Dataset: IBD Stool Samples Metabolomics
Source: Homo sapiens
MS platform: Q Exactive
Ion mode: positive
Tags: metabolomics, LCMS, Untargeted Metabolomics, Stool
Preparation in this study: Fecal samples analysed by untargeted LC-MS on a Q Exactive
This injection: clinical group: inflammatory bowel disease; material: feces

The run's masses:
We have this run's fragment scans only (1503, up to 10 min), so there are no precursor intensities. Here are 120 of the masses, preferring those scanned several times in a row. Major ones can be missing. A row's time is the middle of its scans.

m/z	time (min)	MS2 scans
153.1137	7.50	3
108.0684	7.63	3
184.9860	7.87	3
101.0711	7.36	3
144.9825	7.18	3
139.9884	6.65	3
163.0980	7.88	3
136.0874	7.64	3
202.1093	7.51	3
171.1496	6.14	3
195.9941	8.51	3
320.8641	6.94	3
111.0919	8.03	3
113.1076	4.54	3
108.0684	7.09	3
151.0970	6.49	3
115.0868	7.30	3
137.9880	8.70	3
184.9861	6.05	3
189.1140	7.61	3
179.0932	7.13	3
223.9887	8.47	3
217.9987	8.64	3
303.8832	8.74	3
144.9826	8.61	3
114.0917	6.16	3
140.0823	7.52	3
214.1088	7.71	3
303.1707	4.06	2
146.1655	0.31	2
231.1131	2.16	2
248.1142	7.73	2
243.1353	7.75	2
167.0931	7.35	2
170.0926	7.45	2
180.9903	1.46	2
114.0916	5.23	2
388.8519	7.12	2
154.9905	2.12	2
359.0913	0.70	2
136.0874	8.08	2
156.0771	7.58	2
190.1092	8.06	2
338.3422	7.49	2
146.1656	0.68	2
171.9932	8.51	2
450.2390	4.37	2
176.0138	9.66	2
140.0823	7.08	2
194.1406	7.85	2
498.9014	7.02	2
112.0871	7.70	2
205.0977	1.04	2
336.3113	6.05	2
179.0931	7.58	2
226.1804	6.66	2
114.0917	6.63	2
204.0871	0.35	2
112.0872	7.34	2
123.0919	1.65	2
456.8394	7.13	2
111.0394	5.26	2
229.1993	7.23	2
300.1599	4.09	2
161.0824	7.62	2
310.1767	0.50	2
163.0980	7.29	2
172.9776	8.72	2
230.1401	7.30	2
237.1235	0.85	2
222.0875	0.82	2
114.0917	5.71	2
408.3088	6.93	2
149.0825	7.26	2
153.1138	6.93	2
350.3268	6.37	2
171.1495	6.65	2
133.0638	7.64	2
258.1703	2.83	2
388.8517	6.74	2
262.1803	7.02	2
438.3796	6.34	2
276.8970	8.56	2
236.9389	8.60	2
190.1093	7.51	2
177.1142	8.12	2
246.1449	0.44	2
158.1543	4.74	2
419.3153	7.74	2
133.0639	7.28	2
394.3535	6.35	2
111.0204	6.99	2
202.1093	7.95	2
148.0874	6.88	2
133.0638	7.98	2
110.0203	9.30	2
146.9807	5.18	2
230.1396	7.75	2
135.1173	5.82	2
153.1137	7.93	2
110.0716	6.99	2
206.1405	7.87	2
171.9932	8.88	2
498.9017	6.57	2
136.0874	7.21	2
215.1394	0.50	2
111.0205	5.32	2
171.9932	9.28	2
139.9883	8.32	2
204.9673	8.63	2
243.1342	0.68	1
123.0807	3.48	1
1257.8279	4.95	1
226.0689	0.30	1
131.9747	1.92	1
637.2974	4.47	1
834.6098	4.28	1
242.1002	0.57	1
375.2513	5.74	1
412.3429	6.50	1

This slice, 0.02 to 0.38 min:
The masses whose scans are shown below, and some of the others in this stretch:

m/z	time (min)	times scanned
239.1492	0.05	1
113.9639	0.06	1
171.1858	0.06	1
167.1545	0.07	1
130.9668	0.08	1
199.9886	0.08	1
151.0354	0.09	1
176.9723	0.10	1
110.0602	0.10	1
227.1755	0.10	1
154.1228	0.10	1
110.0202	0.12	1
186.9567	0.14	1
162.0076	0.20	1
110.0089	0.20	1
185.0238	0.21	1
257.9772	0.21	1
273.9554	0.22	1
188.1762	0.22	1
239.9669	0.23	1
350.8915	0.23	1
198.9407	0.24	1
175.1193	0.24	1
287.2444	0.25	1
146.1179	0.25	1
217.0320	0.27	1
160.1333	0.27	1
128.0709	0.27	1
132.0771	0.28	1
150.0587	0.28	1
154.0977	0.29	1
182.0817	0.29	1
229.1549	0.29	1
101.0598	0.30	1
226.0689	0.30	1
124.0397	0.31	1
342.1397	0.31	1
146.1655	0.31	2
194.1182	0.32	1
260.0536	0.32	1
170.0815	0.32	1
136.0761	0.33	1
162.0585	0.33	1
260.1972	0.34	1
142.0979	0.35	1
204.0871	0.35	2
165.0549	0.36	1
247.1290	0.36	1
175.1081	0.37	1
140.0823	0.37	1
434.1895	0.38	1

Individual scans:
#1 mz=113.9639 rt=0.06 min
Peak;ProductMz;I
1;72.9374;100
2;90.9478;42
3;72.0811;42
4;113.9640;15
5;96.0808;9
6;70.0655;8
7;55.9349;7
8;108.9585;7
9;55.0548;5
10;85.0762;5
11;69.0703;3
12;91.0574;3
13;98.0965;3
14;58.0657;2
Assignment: Reads as iron adduct ion (FeC2H4NO+). A better scan would help confirm this. (p = 0.95)

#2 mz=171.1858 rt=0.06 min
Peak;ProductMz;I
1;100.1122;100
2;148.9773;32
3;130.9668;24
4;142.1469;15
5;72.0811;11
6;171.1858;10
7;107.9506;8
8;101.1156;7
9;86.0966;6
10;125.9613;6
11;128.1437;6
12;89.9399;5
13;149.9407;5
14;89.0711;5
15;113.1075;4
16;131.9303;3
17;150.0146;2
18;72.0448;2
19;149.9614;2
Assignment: Ion C10H23N2+, likely [M+H]+ of C10H22N2; structure open. (p = 0.87).
Chance of each structure for C10H22N2 [M+H]+:
- N,N,N',N'-tetraethylethene-1,2-diamine, CCN(C=CN(CC)CC)CC: 17%
- not listed: 83%
Assigned peaks:
- 171.1858: precursor
- 128.1437: C8H18N+ loss of C2H5N
- 100.1122: C6H14N+ loss of C4H9N
- 86.0966: C5H12N+ loss of C5H11N
- 72.0811: C4H10N+ loss of C6H13N

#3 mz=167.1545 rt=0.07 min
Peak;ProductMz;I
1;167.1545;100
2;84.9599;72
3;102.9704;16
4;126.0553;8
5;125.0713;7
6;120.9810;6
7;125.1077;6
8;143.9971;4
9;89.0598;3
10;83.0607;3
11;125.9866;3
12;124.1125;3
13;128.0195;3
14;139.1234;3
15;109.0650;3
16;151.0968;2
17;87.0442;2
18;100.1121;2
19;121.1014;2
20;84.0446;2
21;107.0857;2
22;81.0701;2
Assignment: Best ion formula, uncertain: C10H19N2+. The call may need more than this one scan.

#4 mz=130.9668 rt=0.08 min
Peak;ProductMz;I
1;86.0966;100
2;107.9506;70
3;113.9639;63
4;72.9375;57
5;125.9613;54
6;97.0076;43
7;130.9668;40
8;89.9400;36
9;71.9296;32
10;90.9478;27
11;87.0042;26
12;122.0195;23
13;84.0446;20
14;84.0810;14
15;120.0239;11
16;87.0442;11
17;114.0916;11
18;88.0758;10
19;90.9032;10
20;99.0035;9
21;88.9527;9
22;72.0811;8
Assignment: Reads as iron adduct ion (FeC2H5NO2+). (p = 0.97)

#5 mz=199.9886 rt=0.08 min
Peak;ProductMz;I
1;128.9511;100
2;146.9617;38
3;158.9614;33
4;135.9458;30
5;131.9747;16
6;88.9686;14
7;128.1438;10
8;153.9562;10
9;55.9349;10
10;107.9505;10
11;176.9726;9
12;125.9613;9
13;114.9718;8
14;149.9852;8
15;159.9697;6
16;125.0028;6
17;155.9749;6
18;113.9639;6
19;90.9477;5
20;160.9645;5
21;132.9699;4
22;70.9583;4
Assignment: Reads as inorganic or metal-containing ion. (p = 0.80)

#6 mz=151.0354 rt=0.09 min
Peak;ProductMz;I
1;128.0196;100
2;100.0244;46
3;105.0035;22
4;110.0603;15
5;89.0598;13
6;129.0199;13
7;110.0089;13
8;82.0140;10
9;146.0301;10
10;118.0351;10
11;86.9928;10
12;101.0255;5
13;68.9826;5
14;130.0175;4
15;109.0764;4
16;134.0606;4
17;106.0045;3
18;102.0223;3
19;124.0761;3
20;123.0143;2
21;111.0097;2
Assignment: Reads as magnesium adduct ion (MgC5H7N2O2+). (p = 0.79)

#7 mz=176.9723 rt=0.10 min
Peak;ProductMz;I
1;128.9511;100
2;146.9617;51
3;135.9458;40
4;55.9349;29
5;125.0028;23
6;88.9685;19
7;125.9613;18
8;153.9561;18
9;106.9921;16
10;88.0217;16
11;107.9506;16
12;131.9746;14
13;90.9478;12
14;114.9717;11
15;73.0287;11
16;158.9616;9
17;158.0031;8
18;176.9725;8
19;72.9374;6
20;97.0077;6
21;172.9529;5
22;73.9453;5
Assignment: Reads as inorganic or metal-containing ion. (p = 0.80)

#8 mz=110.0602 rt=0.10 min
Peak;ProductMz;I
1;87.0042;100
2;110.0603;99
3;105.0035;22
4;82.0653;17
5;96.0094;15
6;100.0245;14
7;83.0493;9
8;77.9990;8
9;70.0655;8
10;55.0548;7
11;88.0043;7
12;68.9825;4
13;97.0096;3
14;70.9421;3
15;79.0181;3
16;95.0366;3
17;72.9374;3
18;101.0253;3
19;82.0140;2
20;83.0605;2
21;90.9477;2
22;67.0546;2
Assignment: Best ion formula, uncertain: C6H8NO+. A better scan would help confirm this. Much of the strong signal is not assigned to this ion.

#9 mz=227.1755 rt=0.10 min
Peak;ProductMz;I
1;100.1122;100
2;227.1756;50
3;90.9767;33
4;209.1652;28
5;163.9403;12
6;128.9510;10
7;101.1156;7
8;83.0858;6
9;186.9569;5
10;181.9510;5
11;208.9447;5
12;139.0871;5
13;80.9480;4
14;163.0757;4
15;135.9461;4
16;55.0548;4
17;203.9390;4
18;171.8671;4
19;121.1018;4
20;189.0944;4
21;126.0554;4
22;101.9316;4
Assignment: Best ion formula, uncertain: C12H23N2O2+. (p = 0.81).
Chance of each structure for C12H22N2O2 [M+H]+:
- 1,8-diazacyclotetradecane-2,7-dione, O=C1CCCCC(=O)NCCCCCCN1: 24%
- not listed: 76%
Assigned peaks:
- 227.1756: precursor
- 209.1652: C12H21N2O+ loss of H2O
- 139.0871: C7H11N2O+ loss of C5H12O
- 100.1122: C6H14N+
- 83.0858: C6H11+
- 55.0548: C4H7+

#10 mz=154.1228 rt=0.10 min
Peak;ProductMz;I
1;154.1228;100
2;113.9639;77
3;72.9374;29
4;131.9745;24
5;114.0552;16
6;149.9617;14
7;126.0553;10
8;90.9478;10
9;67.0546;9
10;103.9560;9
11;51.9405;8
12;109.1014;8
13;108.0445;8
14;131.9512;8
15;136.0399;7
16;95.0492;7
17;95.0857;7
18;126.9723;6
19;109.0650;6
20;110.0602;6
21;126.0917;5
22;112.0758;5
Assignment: Best ion formula, uncertain: C9H16NO+. A better scan would help confirm this. Much of the strong signal is not assigned to this ion.

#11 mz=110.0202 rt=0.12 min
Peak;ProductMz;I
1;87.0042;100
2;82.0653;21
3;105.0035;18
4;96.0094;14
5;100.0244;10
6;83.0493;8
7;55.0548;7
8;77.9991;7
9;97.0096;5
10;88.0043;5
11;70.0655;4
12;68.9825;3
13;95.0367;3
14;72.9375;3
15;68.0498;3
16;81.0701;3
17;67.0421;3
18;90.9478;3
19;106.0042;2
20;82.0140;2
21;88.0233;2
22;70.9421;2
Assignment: Reads as inorganic or metal-containing ion. (p = 0.91)

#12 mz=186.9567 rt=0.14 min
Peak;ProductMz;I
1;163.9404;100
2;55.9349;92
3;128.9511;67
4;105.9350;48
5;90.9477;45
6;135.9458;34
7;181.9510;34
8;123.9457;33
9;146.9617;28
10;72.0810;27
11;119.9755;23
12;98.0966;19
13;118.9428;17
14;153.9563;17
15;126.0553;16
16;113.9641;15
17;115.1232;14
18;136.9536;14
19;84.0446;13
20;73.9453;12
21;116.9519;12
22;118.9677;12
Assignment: Reads as inorganic or metal-containing ion. (p = 0.80)

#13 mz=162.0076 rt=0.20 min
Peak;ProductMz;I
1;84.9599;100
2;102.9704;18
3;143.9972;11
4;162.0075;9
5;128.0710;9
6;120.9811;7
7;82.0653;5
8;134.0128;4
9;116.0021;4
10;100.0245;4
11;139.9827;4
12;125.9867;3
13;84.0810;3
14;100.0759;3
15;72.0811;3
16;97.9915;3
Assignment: Reads as inorganic or metal-containing ion. (p = 0.80)

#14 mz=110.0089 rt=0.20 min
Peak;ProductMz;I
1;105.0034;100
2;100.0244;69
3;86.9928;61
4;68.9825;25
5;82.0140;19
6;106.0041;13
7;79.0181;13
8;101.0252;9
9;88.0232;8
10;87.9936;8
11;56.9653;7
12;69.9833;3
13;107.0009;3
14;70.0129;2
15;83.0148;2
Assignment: Reads as magnesium adduct ion (MgC3H4NO2+). (p = 0.97)

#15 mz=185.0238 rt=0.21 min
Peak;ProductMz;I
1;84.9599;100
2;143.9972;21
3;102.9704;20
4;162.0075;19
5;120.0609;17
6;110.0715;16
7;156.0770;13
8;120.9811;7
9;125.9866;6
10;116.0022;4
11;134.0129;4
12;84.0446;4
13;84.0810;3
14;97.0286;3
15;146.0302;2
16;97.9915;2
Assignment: Reads as calcium adduct ion (CaC5H9N2O3+). (p = 0.93)

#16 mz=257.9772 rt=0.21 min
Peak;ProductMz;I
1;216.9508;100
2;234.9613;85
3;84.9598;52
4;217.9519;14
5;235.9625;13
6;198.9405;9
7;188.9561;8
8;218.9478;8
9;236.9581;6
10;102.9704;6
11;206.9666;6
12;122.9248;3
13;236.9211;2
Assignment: Reads as inorganic or metal-containing ion. (p = 0.80)

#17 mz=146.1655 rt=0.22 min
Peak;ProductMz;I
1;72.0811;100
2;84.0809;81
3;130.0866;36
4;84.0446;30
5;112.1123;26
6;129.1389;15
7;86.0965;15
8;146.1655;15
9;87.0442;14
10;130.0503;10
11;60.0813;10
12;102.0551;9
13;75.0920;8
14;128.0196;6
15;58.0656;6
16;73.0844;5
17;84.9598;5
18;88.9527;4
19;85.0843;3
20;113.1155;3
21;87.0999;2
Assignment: [M+H]+ of C7H19N3: spermidine, NCCCCNCCCN. Much of the strong signal is not assigned to this ion.

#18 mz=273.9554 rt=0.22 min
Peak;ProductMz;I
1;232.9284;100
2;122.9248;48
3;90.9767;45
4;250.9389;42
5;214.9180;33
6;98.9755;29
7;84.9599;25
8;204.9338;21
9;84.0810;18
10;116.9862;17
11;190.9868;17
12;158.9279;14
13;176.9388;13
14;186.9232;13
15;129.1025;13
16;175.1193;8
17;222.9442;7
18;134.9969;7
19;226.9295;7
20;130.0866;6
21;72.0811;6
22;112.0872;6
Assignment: Reads as inorganic or metal-containing ion. (p = 0.65)

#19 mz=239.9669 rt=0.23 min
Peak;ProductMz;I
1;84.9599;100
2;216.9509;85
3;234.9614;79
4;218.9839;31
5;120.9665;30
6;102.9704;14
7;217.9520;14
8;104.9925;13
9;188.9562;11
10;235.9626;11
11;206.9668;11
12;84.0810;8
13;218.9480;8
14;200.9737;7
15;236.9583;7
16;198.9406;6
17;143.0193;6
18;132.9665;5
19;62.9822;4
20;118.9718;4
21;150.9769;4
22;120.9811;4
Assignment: Reads as inorganic or metal-containing ion. (p = 0.80)

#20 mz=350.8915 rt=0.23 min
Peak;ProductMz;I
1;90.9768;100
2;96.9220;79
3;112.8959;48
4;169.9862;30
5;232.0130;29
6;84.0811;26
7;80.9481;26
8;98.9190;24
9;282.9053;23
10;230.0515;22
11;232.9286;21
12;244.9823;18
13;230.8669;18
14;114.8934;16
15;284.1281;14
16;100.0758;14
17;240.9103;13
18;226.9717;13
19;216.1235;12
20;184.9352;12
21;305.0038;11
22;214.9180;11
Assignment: Reads as inorganic or metal-containing ion. (p = 0.65)

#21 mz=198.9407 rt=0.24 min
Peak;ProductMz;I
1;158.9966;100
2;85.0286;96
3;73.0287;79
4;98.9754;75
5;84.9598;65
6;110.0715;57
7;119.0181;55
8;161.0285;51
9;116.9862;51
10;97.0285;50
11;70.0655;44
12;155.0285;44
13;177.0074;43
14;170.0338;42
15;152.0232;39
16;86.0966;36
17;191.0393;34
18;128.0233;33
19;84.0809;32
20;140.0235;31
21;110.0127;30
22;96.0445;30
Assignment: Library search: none. No confident formula.

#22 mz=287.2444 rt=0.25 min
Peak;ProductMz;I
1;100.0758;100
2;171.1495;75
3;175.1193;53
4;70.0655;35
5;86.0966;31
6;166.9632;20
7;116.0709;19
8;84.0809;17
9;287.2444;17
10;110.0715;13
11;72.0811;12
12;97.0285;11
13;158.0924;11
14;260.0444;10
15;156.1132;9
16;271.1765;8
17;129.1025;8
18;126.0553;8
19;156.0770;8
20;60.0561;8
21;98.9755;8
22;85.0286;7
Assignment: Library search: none. Candidate ion formulas, none certain: C14H31N4O2+, score 0.84. If right, neutral C14H30N4O2, [M+H]+. Assuming C14H31N4O2+: peaks explained: 175.1193 C6H15N4O2+, 171.1495 C9H19N2O+, 158.0924 C6H12N3O2+, 156.1132 C7H14N3O+, 156.0770 C6H10N3O2+, 129.1025 C6H13N2O+, 126.0553 C6H8NO2+, 116.0709 C5H10NO2+, 110.0715 C5H8N3+, 100.0758 C5H10NO+, 97.0285 C5H5O2+, 86.0966 C5H12N+, 85.0286 C4H5O2+, 84.0809 C5H10N+, 72.0811 C4H10N+, 70.0655 C4H8N+.

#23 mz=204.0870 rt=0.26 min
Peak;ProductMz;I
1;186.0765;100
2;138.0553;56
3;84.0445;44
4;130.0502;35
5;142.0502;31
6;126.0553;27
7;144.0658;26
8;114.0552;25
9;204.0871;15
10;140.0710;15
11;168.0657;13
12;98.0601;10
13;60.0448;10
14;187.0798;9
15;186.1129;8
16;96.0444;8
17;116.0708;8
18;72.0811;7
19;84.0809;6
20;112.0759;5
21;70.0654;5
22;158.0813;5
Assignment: Ion C8H14NO5+, likely [M+H]+ of C8H13NO5; structure open. (p = 0.84). Likely class: Carboxylic acids and derivatives.
Assigned peaks:
- 204.0871: precursor
- 186.0765: C8H12NO4+ loss of H2O
- 168.0657: C8H10NO3+ loss of 2 H2O
- 158.0813: C7H12NO3+ loss of CH2O2
- 144.0658: C6H10NO3+ loss of C2H4O2
- 142.0502: C6H8NO3+ loss of C2H6O2
- 140.0710: C7H10NO2+ loss of CH2O2 + H2O
- 138.0553: C7H8NO2+
- 130.0502: C5H8NO3+ loss of C3H6O2
- 126.0553: C6H8NO2+ loss of C2H6O3
- 116.0708: C5H10NO2+ loss of C3H4O3
- 114.0552: C5H8NO2+ loss of C3H6O3
- 112.0759: C6H10NO+ loss of C2H4O4
- 98.0601: C5H8NO+
- 96.0444: C5H6NO+
- 84.0809: C5H10N+
- 84.0445: C4H6NO+
- 72.0811: C4H10N+
- 70.0654: C4H8N+
- 60.0448: C2H6NO+

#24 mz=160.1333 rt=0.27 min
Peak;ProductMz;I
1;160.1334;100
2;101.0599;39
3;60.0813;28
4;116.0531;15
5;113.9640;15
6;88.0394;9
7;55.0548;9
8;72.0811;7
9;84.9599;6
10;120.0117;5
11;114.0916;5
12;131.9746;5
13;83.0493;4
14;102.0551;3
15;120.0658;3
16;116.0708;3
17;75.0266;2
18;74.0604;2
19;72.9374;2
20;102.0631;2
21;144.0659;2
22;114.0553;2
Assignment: Ion formula C8H18NO2+; adduct and structure open. A better scan would help confirm this. (p = 0.98).
Assigned peaks:
- 160.1334: precursor
- 116.0708: C5H10NO2+ loss of C3H8
- 114.0916: C6H12NO+ loss of C2H6O
- 102.0551: C4H8NO2+ loss of C4H10
- 101.0599: C5H9O2+ loss of C3H9N
- 88.0394: C3H6NO2+ loss of C5H12
- 83.0493: C5H7O+
- 74.0604: C3H8NO+ loss of C5H10O
- 72.0811: C4H10N+ loss of C4H8O2
- 60.0813: C3H10N+
- 55.0548: C4H7+

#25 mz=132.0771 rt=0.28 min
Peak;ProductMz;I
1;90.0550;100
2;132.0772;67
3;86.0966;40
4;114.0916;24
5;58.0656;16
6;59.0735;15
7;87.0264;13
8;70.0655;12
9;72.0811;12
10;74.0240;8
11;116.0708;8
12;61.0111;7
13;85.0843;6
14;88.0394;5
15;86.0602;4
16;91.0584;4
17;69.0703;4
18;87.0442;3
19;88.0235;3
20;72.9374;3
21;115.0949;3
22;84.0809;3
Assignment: Ion C4H10N3O2+, likely [M+H]+ of C4H9N3O2; structure open. A better scan would help confirm this. (p = 0.84).
Chance of each structure for C4H9N3O2 [M+H]+:
- Creatine, CN(CC(=O)O)C(=N)N: 16%
- 2-carbamimidamidopropanoic acid, CC(NC(=N)N)C(=O)O: 8%
- not listed: 76%
Assigned peaks:
- 132.0772: precursor
- 90.0550: C3H8NO2+ loss of CH2N2
- 88.0394: C3H6NO2+ loss of CH4N2
- 74.0240: C2H4NO2+ loss of C2H6N2
- 58.0656: C3H8N+ loss of CH2N2O2

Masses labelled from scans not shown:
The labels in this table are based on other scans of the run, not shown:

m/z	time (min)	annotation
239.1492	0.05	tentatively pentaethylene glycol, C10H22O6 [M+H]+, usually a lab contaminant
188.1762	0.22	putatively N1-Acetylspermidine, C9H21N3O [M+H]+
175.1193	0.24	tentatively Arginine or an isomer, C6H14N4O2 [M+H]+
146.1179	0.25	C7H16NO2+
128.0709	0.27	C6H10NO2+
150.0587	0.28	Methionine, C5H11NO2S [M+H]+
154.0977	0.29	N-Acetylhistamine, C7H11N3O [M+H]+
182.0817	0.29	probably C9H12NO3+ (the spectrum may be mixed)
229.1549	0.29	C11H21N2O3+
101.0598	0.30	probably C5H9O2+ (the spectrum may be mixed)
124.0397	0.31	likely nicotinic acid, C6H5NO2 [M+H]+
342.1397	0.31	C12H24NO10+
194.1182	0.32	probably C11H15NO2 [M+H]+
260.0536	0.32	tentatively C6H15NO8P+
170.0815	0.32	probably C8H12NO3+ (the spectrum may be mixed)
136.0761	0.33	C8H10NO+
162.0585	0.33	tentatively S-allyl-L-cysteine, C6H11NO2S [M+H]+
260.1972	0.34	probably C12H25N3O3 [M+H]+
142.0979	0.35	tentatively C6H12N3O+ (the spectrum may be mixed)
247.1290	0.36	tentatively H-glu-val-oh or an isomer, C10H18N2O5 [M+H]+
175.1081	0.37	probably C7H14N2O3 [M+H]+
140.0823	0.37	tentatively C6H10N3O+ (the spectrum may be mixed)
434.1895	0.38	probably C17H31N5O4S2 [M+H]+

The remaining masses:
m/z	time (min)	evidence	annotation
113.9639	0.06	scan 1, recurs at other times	probably an iron adduct ion (perhaps background, or a peak's tail)
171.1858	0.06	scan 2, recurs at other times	probably C10H22N2 [M+H]+ (perhaps background, or a peak's tail)
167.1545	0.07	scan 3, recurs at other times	tentatively C10H19N2+ (perhaps background, or a peak's tail)
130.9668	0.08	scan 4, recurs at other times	probably an iron adduct ion (perhaps background, or a peak's tail)
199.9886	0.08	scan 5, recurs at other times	probably an inorganic or metal-containing ion (perhaps background, or a peak's tail)
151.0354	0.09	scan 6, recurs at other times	probably a magnesium adduct ion (perhaps background, or a peak's tail)
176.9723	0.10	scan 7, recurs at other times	probably an inorganic or metal-containing ion (perhaps background, or a peak's tail)
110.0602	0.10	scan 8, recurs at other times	tentatively C6H8NO+ (the spectrum may be mixed) (perhaps background, or a peak's tail)
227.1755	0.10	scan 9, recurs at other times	tentatively C12H23N2O2+ (perhaps background, or a peak's tail)
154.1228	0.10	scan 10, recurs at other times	tentatively C9H16NO+ (the spectrum may be mixed) (perhaps background, or a peak's tail)
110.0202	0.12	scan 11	probably an inorganic or metal-containing ion
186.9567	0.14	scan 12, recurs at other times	probably an inorganic or metal-containing ion (perhaps background, or a peak's tail)
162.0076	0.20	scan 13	probably an inorganic or metal-containing ion
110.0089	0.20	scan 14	probably a magnesium adduct ion
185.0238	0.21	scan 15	probably a calcium adduct ion
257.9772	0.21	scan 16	probably an inorganic or metal-containing ion
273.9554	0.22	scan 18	probably an inorganic or metal-containing ion
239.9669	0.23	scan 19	probably an inorganic or metal-containing ion
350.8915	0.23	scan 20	probably an inorganic or metal-containing ion
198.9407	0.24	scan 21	unknown
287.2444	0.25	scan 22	unknown
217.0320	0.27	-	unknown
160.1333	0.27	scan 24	probably C8H18NO2+
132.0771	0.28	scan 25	probably C4H9N3O2 [M+H]+
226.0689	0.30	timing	probably [M+Na]+ of the molecule that gives 204.0871 (C8H13NO5)
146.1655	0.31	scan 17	likely spermidine, C7H19N3 [M+H]+ (the spectrum may be mixed)
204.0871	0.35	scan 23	probably C8H13NO5 [M+H]+
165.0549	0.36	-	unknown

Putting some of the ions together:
- At 0.35 min, 2 masses probably come from one molecule, C8H13NO5: 204.0871 [M+H]+ and 226.0689 [M+Na]+.